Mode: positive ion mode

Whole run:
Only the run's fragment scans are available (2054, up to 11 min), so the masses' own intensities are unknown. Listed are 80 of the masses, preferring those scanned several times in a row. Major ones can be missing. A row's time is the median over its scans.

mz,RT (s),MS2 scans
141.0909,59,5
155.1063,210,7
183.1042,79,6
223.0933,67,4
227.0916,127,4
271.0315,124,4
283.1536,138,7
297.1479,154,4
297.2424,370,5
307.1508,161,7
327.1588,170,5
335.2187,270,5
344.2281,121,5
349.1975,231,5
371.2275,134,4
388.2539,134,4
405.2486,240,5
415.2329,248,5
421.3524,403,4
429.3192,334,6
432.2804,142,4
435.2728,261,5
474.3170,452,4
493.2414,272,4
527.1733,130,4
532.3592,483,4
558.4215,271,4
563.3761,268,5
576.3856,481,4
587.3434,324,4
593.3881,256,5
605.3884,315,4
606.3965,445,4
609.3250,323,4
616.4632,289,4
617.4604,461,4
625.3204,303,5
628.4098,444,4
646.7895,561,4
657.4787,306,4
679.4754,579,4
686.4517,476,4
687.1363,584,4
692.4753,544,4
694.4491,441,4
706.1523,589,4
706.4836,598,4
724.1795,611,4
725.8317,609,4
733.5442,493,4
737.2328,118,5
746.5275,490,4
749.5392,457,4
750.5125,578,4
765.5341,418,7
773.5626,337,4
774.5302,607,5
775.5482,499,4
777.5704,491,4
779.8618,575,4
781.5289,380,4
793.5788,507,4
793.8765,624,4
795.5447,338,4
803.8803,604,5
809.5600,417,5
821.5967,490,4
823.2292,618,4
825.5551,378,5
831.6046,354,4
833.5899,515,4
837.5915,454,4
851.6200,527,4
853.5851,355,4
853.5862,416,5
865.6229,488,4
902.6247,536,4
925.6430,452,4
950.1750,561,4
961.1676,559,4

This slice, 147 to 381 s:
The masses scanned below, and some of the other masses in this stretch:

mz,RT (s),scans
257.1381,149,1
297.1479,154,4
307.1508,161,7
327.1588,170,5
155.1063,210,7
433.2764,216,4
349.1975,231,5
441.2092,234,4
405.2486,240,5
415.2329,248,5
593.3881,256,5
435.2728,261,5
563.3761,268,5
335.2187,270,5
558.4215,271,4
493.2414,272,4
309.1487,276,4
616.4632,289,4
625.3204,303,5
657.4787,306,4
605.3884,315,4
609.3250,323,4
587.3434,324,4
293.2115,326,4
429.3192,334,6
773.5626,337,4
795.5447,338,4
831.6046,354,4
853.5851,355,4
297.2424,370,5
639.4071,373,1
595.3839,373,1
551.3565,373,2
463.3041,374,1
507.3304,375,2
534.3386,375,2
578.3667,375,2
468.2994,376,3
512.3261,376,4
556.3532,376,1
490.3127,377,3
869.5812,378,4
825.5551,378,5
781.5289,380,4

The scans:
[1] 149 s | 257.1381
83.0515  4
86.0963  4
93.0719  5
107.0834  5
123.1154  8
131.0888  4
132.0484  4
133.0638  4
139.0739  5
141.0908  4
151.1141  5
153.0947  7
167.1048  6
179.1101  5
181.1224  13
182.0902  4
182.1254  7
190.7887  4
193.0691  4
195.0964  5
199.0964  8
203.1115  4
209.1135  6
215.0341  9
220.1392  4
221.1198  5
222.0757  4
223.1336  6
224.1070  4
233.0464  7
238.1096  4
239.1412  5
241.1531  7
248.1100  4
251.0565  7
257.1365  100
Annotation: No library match. No formula scored well. Small ions: 141.0908 C8H13O2+, 86.0963 C5H12N+.

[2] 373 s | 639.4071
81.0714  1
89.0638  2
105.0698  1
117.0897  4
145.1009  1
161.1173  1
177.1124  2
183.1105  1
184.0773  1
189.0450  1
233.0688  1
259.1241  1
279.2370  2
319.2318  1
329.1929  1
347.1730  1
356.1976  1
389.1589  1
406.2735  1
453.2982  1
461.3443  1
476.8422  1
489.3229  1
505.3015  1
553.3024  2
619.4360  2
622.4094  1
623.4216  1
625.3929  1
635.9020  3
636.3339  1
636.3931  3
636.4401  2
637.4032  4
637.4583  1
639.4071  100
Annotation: Tentative composition C35H59O10+. This scan alone may not settle the call.

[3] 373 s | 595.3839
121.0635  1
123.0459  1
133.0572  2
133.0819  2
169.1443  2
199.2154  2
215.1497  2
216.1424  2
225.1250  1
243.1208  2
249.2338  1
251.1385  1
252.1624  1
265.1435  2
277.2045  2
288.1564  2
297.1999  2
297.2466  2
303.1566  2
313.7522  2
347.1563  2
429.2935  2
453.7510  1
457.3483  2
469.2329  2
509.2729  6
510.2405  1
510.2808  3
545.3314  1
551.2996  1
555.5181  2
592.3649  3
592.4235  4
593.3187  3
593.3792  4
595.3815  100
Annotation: Tentative composition C33H55O9+. This scan alone may not settle the call.

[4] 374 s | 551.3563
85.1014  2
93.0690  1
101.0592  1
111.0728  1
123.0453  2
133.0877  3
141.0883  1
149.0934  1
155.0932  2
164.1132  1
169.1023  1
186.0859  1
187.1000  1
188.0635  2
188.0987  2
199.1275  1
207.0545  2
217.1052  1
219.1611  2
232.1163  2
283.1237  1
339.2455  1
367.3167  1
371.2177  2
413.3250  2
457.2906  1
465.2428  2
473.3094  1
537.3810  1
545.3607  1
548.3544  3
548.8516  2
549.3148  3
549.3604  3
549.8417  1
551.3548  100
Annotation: Tentative composition C29H52NaO8+. Another ion of the same compound would help confirm this.

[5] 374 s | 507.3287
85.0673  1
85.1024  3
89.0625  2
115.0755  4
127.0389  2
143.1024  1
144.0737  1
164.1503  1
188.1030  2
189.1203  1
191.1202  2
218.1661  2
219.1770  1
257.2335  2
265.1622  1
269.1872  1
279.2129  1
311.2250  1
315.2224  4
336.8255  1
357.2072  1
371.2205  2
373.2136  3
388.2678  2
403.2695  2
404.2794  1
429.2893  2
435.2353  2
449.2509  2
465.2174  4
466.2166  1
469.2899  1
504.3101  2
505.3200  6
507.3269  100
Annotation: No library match. No formula scored well. Small ions: 127.0389 C6H7O3+, 115.0755 C6H11O2+.

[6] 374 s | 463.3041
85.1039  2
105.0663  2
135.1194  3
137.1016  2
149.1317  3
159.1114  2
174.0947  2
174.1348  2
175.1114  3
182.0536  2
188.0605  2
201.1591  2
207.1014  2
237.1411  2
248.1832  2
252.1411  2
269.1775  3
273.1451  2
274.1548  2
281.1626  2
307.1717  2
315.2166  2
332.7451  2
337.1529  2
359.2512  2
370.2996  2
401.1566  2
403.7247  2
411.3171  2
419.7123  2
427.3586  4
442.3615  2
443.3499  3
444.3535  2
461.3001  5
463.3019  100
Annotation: Tentative composition C25H44NaO6+. Another ion of the same compound would help confirm this.

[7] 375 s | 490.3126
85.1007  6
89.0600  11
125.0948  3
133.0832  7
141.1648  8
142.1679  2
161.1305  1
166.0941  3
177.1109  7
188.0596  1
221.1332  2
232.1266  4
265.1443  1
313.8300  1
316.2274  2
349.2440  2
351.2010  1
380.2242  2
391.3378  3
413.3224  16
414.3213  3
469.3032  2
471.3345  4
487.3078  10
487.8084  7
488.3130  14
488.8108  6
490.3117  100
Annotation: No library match. No formula scored well. Small ions: 89.0600 C4H9O2+, 85.1007 C6H13+.

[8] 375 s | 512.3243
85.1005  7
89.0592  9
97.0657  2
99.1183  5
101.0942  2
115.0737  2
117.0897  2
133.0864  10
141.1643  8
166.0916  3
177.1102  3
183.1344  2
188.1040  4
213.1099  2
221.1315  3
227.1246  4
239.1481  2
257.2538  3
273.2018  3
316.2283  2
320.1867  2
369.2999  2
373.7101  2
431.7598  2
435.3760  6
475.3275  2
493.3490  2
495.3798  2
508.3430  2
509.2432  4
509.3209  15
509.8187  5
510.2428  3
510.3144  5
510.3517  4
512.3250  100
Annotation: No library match. No formula scored well. Small ions: 141.1643 C10H21+, 133.0864 C6H13O3+, 89.0592 C4H9O2+, 85.1005 C6H13+.

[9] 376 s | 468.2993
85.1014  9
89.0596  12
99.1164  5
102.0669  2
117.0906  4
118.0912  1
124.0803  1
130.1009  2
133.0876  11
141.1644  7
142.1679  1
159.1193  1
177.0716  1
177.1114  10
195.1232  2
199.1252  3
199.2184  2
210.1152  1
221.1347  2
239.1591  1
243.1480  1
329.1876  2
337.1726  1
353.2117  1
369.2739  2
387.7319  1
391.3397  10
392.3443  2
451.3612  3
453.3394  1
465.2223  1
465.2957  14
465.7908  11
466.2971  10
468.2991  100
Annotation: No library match. No formula scored well. Small ions: 99.1164 C7H15+, 89.0596 C4H9O2+, 85.1014 C6H13+.

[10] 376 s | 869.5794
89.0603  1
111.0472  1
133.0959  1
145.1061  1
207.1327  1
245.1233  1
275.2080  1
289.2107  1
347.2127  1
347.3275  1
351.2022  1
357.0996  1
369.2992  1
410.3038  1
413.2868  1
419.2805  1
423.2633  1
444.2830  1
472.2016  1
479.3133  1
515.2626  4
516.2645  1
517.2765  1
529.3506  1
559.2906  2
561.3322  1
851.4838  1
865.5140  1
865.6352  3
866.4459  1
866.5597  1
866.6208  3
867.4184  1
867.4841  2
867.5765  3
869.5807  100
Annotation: Tentative composition C42H86NaO16+. Another ion of the same compound would help confirm this.

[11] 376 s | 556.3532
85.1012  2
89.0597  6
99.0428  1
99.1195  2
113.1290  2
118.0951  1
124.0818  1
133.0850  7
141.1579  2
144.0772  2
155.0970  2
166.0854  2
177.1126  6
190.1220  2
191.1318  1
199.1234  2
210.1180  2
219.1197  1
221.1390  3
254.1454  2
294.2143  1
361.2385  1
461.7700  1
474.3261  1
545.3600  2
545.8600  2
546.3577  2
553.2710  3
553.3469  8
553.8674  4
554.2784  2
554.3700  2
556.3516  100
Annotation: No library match. No formula scored well. Small ions: 89.0597 C4H9O2+, 85.1012 C6H13+.

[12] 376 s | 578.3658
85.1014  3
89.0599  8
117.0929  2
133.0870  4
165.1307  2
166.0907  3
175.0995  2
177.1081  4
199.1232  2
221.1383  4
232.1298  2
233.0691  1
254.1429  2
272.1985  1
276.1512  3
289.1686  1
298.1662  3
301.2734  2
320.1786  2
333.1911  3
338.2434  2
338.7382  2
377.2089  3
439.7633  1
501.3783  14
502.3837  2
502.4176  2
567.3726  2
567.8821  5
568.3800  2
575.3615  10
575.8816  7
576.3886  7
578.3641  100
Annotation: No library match. No formula scored well. Small ions: 89.0599 C4H9O2+, 85.1014 C6H13+.

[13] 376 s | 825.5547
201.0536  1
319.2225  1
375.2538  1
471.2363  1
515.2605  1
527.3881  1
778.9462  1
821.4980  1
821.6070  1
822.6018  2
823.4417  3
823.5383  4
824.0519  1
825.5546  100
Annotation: Tentative composition C40H82NaO15+. Another ion of the same compound would help confirm this.

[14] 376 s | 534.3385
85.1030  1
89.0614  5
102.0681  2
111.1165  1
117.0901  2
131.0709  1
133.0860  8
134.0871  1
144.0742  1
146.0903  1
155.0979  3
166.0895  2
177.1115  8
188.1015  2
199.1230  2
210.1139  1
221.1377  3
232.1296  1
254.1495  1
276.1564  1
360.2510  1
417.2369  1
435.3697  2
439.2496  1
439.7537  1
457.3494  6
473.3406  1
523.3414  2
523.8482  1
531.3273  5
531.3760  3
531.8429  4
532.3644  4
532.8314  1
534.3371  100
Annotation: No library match. No formula scored well. Small ions: 133.0860 C6H13O3+, 111.1165 C8H15+.

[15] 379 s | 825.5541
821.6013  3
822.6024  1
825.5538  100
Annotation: Tentative composition C40H82NaO15+. Another ion of the same compound would help confirm this.

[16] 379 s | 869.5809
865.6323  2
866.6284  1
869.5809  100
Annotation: Tentative composition C42H86NaO16+. Another ion of the same compound would help confirm this.

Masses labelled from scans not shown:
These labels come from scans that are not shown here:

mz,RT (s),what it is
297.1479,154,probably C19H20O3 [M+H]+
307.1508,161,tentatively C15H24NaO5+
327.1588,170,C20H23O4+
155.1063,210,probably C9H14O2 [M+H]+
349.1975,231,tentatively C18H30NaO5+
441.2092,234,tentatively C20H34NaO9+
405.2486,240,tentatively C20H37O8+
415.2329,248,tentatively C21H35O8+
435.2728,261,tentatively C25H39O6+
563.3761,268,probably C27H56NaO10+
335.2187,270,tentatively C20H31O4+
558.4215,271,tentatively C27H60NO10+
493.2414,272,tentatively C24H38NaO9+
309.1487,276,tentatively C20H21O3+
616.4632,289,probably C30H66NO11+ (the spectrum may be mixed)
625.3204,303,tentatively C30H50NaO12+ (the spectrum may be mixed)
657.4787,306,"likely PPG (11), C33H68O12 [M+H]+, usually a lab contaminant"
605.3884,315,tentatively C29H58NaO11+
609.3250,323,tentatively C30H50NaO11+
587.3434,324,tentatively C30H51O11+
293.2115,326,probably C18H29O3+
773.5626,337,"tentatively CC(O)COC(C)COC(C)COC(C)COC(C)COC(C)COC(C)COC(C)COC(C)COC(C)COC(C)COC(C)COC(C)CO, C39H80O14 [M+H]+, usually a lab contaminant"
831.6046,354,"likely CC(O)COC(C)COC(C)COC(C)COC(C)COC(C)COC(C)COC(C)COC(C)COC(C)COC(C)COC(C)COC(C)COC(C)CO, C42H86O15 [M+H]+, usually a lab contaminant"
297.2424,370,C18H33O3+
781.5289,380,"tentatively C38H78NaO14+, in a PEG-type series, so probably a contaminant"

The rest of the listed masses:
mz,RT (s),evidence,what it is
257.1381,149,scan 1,unassigned
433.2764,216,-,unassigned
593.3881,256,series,"probably a PEG-type polymer or detergent, one of a series with steps of C2H4O"
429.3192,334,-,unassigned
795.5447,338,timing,"probably [M+Na]+ of the molecule that gives 773.5626 (C39H80O14), usually a lab contaminant"
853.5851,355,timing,"probably [M+Na]+ of the molecule that gives 831.6046 (C42H86O15), usually a lab contaminant"
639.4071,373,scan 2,tentatively C35H59O10+
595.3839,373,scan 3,tentatively C33H55O9+
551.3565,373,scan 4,tentatively C29H52NaO8+
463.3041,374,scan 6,tentatively C25H44NaO6+
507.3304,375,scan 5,unassigned
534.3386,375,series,"probably a PEG-type polymer or detergent, one of a series with steps of C2H4O"
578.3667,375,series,"probably a PEG-type polymer or detergent, one of a series with steps of C2H4O"
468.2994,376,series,"probably a PEG-type polymer or detergent, one of a series with steps of C2H4O"
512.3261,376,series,"probably a PEG-type polymer or detergent, one of a series with steps of C2H4O"
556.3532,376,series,"probably a PEG-type polymer or detergent, one of a series with steps of C2H4O"
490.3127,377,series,"probably a PEG-type polymer or detergent, one of a series with steps of C2H4O"
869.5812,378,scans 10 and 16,"tentatively C42H86NaO16+, in a PEG-type series, so probably a contaminant"
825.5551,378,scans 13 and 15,"tentatively C40H82NaO15+, in a PEG-type series, so probably a contaminant"

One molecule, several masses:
- At 337 s, 2 masses probably come from one molecule, tentatively CC(O)COC(C)COC(C)COC(C)COC(C)COC(C)COC(C)COC(C)COC(C)COC(C)COC(C)COC(C)COC(C)CO (C39H80O14), usually a lab contaminant: 773.5626 [M+H]+ and 795.5447 [M+Na]+.
- At 354 s, 2 masses probably come from one molecule, likely CC(O)COC(C)COC(C)COC(C)COC(C)COC(C)COC(C)COC(C)COC(C)COC(C)COC(C)COC(C)COC(C)COC(C)CO (C42H86O15), usually a lab contaminant: 831.6046 [M+H]+ and 853.5851 [M+Na]+.